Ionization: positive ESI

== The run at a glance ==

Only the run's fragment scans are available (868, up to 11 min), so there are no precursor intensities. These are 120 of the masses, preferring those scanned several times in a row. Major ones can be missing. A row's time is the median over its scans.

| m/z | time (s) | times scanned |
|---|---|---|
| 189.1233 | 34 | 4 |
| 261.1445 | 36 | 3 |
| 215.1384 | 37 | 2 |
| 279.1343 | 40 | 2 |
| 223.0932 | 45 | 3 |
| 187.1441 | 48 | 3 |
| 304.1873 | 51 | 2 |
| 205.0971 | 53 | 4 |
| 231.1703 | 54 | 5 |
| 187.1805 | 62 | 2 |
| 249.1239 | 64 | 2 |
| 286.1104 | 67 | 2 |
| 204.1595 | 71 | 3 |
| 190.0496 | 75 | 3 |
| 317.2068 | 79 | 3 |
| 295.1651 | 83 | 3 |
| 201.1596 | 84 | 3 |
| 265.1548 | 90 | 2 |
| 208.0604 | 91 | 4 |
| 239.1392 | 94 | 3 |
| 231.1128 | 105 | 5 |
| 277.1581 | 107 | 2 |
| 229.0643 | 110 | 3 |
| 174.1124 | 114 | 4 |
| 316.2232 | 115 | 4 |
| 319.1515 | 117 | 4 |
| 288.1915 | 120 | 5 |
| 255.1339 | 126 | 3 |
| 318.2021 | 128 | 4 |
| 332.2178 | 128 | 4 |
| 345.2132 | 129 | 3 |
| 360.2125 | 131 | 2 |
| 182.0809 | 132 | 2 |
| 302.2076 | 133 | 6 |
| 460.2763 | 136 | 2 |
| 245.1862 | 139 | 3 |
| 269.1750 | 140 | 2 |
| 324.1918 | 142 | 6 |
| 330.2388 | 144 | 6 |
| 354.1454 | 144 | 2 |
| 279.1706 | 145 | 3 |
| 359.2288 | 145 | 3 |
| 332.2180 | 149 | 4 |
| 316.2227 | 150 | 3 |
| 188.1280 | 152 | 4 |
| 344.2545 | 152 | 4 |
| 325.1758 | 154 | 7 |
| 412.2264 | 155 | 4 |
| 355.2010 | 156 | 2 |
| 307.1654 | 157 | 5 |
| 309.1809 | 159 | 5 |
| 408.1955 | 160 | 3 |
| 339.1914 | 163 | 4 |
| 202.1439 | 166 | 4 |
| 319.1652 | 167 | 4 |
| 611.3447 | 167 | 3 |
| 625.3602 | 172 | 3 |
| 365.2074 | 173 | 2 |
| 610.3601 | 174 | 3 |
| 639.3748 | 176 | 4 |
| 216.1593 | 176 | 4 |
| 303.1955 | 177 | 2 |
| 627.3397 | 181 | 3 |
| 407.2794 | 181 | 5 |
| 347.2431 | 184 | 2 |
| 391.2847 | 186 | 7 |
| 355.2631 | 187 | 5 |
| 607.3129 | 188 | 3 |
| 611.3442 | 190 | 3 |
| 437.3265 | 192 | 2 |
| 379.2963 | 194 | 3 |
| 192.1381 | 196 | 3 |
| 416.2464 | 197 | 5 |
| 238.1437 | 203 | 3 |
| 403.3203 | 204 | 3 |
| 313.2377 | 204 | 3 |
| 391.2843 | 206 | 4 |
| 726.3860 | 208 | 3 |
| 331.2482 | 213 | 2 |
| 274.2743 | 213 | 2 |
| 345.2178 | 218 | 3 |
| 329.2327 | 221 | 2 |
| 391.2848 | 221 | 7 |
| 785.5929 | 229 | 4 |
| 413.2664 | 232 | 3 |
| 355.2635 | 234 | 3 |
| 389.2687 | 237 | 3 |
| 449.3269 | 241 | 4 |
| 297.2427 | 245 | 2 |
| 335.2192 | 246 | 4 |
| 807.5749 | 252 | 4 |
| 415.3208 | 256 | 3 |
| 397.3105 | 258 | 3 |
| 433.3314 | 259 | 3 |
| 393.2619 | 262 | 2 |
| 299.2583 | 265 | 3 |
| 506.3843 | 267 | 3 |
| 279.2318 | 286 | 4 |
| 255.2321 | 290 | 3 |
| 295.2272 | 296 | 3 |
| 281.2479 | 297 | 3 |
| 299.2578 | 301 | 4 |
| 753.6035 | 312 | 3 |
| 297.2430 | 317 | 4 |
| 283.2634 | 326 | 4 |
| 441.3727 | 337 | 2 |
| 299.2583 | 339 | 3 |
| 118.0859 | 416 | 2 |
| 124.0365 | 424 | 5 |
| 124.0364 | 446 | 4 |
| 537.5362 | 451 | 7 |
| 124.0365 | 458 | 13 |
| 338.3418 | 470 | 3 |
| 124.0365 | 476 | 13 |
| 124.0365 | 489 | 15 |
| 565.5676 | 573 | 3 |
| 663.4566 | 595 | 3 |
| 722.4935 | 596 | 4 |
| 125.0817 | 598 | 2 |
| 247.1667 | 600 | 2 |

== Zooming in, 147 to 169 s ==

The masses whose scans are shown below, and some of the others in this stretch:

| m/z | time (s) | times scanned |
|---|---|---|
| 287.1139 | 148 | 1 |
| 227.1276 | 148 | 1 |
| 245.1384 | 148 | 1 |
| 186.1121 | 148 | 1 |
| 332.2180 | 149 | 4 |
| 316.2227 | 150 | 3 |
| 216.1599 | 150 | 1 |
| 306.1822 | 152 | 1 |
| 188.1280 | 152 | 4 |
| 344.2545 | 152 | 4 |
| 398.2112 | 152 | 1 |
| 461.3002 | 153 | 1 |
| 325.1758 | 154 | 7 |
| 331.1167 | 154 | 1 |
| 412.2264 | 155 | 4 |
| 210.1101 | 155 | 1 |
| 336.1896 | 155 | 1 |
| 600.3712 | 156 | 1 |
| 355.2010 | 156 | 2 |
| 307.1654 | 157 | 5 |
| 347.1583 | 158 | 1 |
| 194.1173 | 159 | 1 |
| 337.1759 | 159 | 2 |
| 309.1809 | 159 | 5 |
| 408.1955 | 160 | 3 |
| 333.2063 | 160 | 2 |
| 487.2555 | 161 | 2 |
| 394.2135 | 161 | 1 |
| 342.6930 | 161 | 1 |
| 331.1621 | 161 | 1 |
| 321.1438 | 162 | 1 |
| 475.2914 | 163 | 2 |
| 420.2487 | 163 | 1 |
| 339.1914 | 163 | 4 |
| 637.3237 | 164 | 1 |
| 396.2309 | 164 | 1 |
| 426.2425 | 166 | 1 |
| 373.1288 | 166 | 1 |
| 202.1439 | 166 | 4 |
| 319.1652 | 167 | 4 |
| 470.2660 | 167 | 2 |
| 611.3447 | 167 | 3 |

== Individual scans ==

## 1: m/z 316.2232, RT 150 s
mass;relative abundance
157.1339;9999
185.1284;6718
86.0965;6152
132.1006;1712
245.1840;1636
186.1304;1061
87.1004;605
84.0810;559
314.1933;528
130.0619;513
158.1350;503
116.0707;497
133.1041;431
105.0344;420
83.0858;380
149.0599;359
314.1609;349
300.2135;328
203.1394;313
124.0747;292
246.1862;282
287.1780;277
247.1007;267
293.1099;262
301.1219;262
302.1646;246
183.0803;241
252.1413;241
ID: C15H30N3O4+; most likely C15H29N3O4 as [M+H]+. No structure assigned. Estimated probability 0.95.
Peaks:
m/z 84.0810 C5H10N+
m/z 86.0965 C5H12N+
m/z 105.0344 C7H5O+
m/z 116.0707 C5H10NO2+
m/z 130.0619 C4H8N3O2+
m/z 157.1339 C8H17N2O+
m/z 185.1284 C9H17N2O2+
Candidates for C15H29N3O4 [M+H]+, with the chance of each:
Ala-Ile-Ile, CCC(C)C(NC(=O)C(NC(=O)C(C)N)C(C)CC)C(=O)O 8%
Ala-Ile-Leu, CCC(C)C(NC(=O)C(C)N)C(=O)NC(CC(C)C)C(=O)O 6%
Ala-Leu-Ile, CCC(C)C(NC(=O)C(CC(C)C)NC(=O)C(C)N)C(=O)O 5%
Ala-Leu-Leu, CC(C)CC(NC(=O)C(CC(C)C)NC(=O)C(C)N)C(=O)O 3%
none of these 78%

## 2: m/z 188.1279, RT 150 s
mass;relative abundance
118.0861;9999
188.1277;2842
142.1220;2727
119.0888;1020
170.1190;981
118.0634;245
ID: C9H18NO3+; most likely C9H17NO3 as [M+H]+. No structure assigned. Estimated probability 0.99.
Peaks:
m/z 118.0861 C5H12NO2+ (C4H6O lost)
m/z 142.1220 C8H16NO+ (CH2O2 lost)
m/z 188.1277 C9H18NO3+ (precursor)

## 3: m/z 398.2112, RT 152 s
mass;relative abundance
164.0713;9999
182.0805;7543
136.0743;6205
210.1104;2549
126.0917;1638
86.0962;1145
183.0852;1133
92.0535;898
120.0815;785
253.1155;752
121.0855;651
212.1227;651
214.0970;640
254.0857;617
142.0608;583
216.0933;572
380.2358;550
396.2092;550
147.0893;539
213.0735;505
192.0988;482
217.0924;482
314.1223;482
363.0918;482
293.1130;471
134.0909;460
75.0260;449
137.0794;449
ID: Low-mass fragments fit 142.0608 C5H8N3O2+, 126.0917 C7H12NO+, 121.0855 C5H13O3+, 86.0962 C5H12N+.

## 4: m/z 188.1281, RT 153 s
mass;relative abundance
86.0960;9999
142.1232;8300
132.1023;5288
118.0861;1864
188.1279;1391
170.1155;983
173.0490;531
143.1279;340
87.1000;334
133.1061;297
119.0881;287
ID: C9H18NO3+; most likely C9H17NO3 as [M+H]+. No structure assigned. Estimated probability 0.97. Likely class: Carboxylic acids and derivatives.
Peaks:
m/z 86.0960 C5H12N+
m/z 118.0861 C5H12NO2+ (C4H6O lost)
m/z 132.1023 C6H14NO2+ (C3H4O lost)
m/z 142.1232 C8H16NO+ (CH2O2 lost)
m/z 188.1279 C9H18NO3+ (precursor)

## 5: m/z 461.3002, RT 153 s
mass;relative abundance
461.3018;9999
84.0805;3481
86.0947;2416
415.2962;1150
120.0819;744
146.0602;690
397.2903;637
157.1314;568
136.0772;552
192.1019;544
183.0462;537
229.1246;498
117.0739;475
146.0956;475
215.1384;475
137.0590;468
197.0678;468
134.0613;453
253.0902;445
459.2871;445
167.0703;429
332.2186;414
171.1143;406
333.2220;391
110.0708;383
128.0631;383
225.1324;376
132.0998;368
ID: Low-mass fragments fit 110.0708 C5H8N3+, 84.0805 C5H10N+. Possible markers: 84.0805 (lysine or pipecolate immonium).

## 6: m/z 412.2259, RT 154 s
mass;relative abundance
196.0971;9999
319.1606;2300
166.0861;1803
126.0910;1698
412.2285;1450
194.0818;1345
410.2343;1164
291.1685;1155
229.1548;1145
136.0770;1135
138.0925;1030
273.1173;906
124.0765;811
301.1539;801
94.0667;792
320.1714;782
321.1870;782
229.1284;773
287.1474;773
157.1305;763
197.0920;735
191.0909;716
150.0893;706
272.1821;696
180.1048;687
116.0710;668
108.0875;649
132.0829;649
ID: Low-mass fragments fit 126.0910 C7H12NO+, 116.0710 C5H10NO2+. Ranked ion formulas (unconfirmed): C20H34N3O4S+, score 0.11.

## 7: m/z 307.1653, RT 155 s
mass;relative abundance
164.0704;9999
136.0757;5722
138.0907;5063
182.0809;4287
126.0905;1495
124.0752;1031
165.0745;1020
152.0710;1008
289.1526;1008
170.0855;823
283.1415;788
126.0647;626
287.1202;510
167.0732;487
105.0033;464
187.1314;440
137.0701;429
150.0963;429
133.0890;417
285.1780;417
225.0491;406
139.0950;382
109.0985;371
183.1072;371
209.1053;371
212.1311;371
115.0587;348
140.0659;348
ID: Composition C16H23N2O4+; not identified further. Estimated probability 0.99.
Peaks:
m/z 124.0752 C7H10NO+
m/z 126.0905 C7H12NO+
m/z 136.0757 C8H10NO+
m/z 137.0701 C7H9N2O+
m/z 138.0907 C8H12NO+
m/z 152.0710 C8H10NO2+
m/z 164.0704 C9H10NO2+
m/z 182.0809 C9H12NO3+

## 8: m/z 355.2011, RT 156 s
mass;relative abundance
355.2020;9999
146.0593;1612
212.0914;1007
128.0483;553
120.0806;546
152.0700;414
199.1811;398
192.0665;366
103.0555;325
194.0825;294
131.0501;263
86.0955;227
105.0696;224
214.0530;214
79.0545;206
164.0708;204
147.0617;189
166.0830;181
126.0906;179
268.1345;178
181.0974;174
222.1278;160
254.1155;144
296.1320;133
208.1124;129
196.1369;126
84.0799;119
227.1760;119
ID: Composition C21H27N2O3+; not identified further. Estimated probability 0.93.
Peaks:
m/z 79.0545 C6H7+
m/z 84.0799 C5H10N+
m/z 86.0955 C5H12N+
m/z 105.0696 C8H9+
m/z 120.0806 C8H10N+
m/z 126.0906 C7H12NO+
m/z 131.0501 C9H7O+
m/z 146.0593 C9H8NO+
m/z 152.0700 C8H10NO2+
m/z 164.0708 C9H10NO2+
m/z 181.0974 C9H13N2O2+
m/z 208.1124 C15H14N+
m/z 222.1278 C16H16N+
m/z 355.2020 C21H27N2O3+ (precursor)

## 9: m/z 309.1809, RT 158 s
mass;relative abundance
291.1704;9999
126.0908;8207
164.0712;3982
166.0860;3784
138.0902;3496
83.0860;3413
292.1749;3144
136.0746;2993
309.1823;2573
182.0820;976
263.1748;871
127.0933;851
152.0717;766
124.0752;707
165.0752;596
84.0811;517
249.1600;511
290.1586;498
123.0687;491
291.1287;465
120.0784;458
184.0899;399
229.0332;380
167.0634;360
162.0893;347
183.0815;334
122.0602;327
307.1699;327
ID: Composition C16H25N2O4+; not identified further. Estimated probability 0.94.
Peaks:
m/z 83.0860 C6H11+
m/z 84.0811 C5H10N+
m/z 124.0752 C7H10NO+
m/z 126.0908 C7H12NO+
m/z 164.0712 C9H10NO2+
m/z 166.0860 C9H12NO2+
m/z 182.0820 C9H12NO3+
m/z 249.1600 C14H21N2O2+ (C2H4O2 lost)
m/z 263.1748 C15H23N2O2+ (CH2O2 lost)
m/z 291.1704 C16H23N2O3+ (H2O lost)
m/z 309.1823 C16H25N2O4+ (precursor)

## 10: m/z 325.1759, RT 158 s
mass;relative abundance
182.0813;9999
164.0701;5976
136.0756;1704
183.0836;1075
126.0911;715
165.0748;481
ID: C16H25N2O5+; most likely C16H24N2O5 as [M+H]+. No structure assigned. A better scan would help confirm this. Estimated probability 0.73.
Peaks:
m/z 126.0911 C7H12NO+
m/z 136.0756 C8H10NO+
m/z 164.0701 C9H10NO2+
m/z 182.0813 C9H12NO3+

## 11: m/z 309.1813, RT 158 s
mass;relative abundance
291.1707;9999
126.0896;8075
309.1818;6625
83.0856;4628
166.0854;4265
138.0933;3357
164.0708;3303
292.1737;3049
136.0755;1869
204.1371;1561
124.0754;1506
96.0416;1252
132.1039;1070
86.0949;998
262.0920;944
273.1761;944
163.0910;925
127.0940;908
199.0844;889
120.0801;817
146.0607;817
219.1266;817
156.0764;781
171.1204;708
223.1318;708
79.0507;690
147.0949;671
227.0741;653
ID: Tentative composition C16H25N2O4+. Estimated probability 0.68.
Peaks:
m/z 83.0856 C6H11+
m/z 120.0801 C8H10N+
m/z 124.0754 C7H10NO+
m/z 136.0755 C8H10NO+
m/z 146.0607 C9H8NO+
m/z 164.0708 C9H10NO2+
m/z 166.0854 C9H12NO2+
m/z 291.1707 C16H23N2O3+ (H2O lost)
m/z 309.1818 C16H25N2O4+ (precursor)

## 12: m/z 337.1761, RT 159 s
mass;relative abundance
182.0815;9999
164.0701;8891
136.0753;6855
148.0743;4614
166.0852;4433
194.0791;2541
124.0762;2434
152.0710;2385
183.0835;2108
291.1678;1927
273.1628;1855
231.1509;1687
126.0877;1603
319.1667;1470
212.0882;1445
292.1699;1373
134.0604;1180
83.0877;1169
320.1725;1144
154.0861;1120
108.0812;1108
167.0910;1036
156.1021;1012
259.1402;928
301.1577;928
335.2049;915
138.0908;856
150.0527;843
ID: C17H25N2O5+; most likely C17H24N2O5 as [M+H]+. No structure assigned. Estimated probability 0.81.
Peaks:
m/z 108.0812 C7H10N+
m/z 124.0762 C7H10NO+
m/z 134.0604 C8H8NO+
m/z 136.0753 C8H10NO+
m/z 138.0908 C8H12NO+
m/z 152.0710 C8H10NO2+
m/z 154.0861 C8H12NO2+
m/z 156.1021 C8H14NO2+
m/z 164.0701 C9H10NO2+
m/z 166.0852 C9H12NO2+
m/z 182.0815 C9H12NO3+
m/z 320.1725 C17H24N2O4+•

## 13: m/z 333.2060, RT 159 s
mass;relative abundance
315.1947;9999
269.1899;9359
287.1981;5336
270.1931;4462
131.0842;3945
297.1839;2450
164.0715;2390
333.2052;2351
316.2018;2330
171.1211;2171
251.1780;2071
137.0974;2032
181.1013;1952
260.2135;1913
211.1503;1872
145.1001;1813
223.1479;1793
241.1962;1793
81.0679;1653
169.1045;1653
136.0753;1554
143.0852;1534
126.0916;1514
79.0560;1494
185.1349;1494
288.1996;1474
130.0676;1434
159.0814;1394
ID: C20H29O4+; most likely C20H28O4 as [M+H]+. No structure assigned.

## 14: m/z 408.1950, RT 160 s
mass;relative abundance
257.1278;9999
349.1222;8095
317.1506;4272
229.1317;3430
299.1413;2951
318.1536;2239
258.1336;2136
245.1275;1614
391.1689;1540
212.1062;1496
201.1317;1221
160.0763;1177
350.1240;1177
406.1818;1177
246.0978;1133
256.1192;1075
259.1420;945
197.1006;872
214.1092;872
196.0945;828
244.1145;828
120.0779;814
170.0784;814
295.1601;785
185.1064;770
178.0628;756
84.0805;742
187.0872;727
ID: Tentative composition C20H30N3O4S+. Estimated probability 0.57.
Peaks:
m/z 84.0805 C5H10N+
m/z 160.0763 C10H10NO+
m/z 185.1064 C12H13N2+
m/z 187.0872 C11H11N2O+
m/z 244.1145 C15H18NS+
m/z 245.1275 C14H17N2O2+
m/z 257.1278 C15H17N2O2+
m/z 299.1413 C14H23N2O3S+
m/z 317.1506 C17H21N2O4+ (C3H9NS lost)
m/z 349.1222 C17H21N2O4S+ (C3H9N lost)
m/z 391.1689 C20H27N2O4S+ (NH3 lost)

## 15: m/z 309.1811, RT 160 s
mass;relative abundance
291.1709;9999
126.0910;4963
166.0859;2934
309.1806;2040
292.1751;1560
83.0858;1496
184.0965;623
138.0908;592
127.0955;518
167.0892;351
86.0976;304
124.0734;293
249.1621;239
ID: C16H25N2O4+; most likely C16H24N2O4 as [M+H]+. No structure assigned. A better scan would help confirm this. Estimated probability 0.84.
Peaks:
m/z 83.0858 C6H11+
m/z 126.0910 C7H12NO+
m/z 138.0908 C8H12NO+
m/z 166.0859 C9H12NO2+
m/z 184.0965 C9H14NO3+
m/z 291.1709 C16H23N2O3+ (H2O lost)
m/z 309.1806 C16H25N2O4+ (precursor)

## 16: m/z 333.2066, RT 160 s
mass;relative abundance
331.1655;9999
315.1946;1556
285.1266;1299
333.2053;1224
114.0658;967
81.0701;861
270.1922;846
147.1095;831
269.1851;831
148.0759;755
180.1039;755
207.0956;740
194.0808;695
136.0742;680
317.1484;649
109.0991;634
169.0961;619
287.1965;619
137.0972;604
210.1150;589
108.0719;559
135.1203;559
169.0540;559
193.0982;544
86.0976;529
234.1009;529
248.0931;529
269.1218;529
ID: Composition C20H29O4+; not identified further. A better scan would help confirm this. Some main peaks are unassigned, so the spectrum may be mixed.

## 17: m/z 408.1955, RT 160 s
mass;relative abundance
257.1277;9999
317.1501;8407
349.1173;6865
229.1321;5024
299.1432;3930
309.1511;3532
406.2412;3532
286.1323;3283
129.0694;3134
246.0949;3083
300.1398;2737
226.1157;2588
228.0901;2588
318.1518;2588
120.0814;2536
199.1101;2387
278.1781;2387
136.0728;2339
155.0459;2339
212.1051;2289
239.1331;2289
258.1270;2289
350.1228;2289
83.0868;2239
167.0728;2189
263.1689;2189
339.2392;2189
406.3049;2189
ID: Low-mass fragments fit 129.0694 C10H9+.

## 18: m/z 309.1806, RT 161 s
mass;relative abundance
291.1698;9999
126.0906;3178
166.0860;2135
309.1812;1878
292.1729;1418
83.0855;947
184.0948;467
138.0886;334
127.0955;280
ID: C16H25N2O4+; most likely C16H24N2O4 as [M+H]+. No structure assigned. A better scan would help confirm this. Estimated probability 0.82.
Peaks:
m/z 83.0855 C6H11+
m/z 126.0906 C7H12NO+
m/z 166.0860 C9H12NO2+
m/z 291.1698 C16H23N2O3+ (H2O lost)
m/z 309.1812 C16H25N2O4+ (precursor)

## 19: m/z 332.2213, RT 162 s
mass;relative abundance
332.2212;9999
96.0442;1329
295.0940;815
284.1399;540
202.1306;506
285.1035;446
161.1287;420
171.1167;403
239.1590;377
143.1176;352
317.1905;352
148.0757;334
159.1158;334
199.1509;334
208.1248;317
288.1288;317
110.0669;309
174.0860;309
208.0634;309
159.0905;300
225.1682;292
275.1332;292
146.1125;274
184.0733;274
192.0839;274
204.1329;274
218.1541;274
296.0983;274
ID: Tentative composition C20H30NO3+.

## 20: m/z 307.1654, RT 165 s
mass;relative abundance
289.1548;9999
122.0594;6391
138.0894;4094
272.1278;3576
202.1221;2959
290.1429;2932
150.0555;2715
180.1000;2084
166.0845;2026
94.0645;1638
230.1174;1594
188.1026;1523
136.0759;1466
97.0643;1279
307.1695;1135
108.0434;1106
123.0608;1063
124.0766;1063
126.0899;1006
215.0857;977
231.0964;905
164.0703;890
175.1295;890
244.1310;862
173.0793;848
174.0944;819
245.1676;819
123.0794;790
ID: C16H23N2O4+; most likely C16H22N2O4 as [M+H]+. No structure assigned. Estimated probability 0.73.
Peaks:
m/z 94.0645 C6H8N+
m/z 97.0643 C6H9O+
m/z 108.0434 C6H6NO+
m/z 122.0594 C7H8NO+
m/z 123.0794 C8H11O+
m/z 124.0766 C7H10NO+
m/z 136.0759 C8H10NO+
m/z 150.0555 C8H8NO2+
m/z 164.0703 C9H10NO2+
m/z 202.1221 C13H16NO+
m/z 230.1174 C14H16NO2+ (C2H7NO2 lost)
m/z 272.1278 C16H18NO3+ (H2O + NH3 lost)
m/z 289.1548 C16H21N2O3+ (H2O lost)

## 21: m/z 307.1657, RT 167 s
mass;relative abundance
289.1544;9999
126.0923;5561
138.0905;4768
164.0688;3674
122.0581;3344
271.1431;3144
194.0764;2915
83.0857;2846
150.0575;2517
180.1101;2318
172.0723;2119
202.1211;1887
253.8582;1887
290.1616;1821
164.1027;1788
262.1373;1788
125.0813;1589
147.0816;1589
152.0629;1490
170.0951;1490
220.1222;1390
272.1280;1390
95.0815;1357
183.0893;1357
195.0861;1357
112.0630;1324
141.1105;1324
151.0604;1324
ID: C16H23N2O4+; most likely C16H22N2O4 as [M+H]+. No structure assigned. A better scan would help confirm this. Estimated probability 0.72.
Peaks:
m/z 83.0857 C6H11+
m/z 126.0923 C7H12NO+
m/z 138.0905 C8H12NO+
m/z 152.0629 C12H8+•
m/z 183.0893 C9H13NO3+•
m/z 271.1431 C16H19N2O2+ (2 H2O lost)
m/z 272.1280 C16H18NO3+ (H2O + NH3 lost)
m/z 289.1544 C16H21N2O3+ (H2O lost)
m/z 290.1616 C16H22N2O3+•

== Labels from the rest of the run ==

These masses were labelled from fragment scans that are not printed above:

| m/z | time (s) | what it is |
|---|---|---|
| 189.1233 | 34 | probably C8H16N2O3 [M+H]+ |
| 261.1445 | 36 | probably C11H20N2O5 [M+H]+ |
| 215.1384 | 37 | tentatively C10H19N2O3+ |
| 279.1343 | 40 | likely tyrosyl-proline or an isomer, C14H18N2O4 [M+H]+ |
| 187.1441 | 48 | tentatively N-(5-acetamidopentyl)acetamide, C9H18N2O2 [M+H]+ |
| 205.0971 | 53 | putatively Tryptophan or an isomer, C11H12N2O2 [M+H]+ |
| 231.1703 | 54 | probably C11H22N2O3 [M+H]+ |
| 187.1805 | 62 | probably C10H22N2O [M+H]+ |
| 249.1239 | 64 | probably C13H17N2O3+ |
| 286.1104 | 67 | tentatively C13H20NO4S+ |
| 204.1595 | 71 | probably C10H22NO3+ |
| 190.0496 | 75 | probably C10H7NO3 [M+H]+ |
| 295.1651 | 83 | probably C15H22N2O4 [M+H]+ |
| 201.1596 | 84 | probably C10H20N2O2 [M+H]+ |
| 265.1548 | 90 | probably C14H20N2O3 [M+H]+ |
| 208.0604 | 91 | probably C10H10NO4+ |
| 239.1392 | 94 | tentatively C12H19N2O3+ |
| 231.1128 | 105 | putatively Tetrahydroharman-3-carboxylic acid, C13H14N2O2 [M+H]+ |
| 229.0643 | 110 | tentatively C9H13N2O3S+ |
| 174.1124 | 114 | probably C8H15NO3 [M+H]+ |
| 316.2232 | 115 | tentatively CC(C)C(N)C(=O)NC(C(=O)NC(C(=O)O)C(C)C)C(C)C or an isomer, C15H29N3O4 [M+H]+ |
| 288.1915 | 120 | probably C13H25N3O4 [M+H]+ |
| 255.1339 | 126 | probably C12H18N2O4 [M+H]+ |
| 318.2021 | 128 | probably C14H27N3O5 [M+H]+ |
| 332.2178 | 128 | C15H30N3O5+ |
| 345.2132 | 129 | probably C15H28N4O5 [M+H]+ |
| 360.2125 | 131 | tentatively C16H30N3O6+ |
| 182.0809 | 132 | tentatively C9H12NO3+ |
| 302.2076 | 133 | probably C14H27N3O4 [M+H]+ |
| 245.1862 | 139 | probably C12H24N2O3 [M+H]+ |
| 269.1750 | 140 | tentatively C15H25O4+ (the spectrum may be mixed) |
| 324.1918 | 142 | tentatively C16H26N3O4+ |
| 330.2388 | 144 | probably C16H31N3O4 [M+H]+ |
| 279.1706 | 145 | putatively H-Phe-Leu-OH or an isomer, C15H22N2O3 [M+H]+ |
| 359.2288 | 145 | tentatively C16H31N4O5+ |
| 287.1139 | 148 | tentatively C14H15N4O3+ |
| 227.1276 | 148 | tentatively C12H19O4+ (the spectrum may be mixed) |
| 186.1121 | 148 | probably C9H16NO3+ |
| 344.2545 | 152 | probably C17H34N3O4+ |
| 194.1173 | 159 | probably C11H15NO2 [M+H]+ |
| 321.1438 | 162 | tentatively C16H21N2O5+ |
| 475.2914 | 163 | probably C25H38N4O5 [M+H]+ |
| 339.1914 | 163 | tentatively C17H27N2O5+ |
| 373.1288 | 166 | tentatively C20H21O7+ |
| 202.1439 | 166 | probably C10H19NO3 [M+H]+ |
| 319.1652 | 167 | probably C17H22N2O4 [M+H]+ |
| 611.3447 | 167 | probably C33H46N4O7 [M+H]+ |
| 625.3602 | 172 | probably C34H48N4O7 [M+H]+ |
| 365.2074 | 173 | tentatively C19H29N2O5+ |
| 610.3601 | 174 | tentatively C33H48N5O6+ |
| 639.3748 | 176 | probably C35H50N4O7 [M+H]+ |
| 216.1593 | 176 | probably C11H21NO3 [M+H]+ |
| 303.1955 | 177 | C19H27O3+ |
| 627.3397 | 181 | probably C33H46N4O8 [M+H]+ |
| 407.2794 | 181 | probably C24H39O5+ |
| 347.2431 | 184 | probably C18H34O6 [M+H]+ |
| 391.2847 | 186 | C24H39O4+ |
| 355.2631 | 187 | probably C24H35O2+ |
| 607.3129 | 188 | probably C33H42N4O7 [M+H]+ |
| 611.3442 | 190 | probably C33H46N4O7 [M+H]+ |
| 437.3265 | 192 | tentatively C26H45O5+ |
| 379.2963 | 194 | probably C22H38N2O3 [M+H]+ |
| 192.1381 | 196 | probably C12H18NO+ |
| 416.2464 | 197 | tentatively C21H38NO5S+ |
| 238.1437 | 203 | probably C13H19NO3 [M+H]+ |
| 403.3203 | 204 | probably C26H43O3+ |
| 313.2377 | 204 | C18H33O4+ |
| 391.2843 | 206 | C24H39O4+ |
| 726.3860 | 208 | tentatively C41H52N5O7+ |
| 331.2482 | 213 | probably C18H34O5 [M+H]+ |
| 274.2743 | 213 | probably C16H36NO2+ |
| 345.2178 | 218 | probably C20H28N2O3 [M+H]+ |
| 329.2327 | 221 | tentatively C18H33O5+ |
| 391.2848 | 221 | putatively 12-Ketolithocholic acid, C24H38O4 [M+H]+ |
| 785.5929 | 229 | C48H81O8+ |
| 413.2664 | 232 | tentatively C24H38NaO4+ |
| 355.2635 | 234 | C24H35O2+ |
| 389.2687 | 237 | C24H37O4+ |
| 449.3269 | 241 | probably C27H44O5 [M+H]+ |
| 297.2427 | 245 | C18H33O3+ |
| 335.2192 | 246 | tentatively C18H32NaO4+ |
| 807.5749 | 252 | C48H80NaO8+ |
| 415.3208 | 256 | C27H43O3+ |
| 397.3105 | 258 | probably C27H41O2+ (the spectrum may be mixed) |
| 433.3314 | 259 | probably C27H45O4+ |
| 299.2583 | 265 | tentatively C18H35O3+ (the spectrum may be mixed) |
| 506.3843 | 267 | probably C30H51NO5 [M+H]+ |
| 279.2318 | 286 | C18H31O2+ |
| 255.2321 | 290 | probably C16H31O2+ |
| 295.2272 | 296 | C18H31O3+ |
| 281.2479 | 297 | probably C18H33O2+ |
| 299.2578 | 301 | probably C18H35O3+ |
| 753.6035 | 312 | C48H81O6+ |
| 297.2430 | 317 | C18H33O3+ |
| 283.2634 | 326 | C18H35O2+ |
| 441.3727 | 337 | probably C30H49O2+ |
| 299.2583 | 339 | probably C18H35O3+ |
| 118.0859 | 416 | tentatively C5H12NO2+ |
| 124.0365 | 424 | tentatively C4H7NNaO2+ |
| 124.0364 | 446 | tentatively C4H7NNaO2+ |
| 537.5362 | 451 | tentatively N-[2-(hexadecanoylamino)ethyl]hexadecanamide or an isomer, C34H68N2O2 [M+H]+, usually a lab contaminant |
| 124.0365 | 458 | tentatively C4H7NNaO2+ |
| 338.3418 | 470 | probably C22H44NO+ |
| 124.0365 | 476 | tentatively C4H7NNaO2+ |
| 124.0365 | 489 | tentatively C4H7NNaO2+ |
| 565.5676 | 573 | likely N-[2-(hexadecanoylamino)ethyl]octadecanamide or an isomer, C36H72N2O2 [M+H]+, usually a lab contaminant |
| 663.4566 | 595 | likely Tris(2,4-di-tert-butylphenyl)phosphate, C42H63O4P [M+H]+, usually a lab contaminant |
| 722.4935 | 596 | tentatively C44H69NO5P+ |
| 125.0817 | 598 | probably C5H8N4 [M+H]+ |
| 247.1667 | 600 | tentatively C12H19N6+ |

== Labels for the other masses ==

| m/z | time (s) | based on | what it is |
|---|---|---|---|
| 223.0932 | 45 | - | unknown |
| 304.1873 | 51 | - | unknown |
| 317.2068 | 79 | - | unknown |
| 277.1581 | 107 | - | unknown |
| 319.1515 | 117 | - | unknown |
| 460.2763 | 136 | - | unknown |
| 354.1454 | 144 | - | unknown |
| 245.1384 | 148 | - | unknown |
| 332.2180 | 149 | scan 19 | tentatively C20H30NO3+ |
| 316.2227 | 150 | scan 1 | probably C15H29N3O4 [M+H]+ |
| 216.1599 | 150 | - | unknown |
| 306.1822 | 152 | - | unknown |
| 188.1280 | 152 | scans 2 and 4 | probably C9H17NO3 [M+H]+ |
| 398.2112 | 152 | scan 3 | unknown |
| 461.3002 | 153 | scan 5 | unknown |
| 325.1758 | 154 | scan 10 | probably C16H24N2O5 [M+H]+ |
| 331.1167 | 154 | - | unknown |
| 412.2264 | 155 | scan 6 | unknown |
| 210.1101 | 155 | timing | probably [M+Na]+ of the molecule that gives 188.1280 (C9H17NO3) |
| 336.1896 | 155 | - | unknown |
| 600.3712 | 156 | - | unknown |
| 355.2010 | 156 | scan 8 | C21H27N2O3+ |
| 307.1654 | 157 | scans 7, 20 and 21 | probably C16H22N2O4 [M+H]+ |
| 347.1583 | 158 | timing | probably [M+Na]+ of the molecule that gives 325.1758 (C16H24N2O5) |
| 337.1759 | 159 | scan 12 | probably C17H24N2O5 [M+H]+ |
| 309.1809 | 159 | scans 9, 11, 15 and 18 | probably C16H24N2O4 [M+H]+ |
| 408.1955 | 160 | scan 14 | tentatively C20H30N3O4S+ |
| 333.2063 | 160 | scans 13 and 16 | probably C20H28O4 [M+H]+ |
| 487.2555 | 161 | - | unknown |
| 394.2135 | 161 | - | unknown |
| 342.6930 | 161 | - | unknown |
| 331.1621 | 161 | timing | probably [M+Na]+ of the molecule that gives 309.1809 (C16H24N2O4) |
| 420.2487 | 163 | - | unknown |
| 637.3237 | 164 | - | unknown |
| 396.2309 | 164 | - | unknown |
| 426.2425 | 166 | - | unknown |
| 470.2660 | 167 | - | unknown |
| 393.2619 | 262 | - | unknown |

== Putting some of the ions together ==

- At 152 s, 2 masses probably come from one molecule, C9H17NO3: 188.1280 [M+H]+ and 210.1101 [M+Na]+.
- At 154 s, 2 masses probably come from one molecule, C16H24N2O5: 325.1758 [M+H]+ and 347.1583 [M+Na]+.
- At 159 s, 2 masses probably come from one molecule, C16H24N2O4: 309.1809 [M+H]+ and 331.1621 [M+Na]+.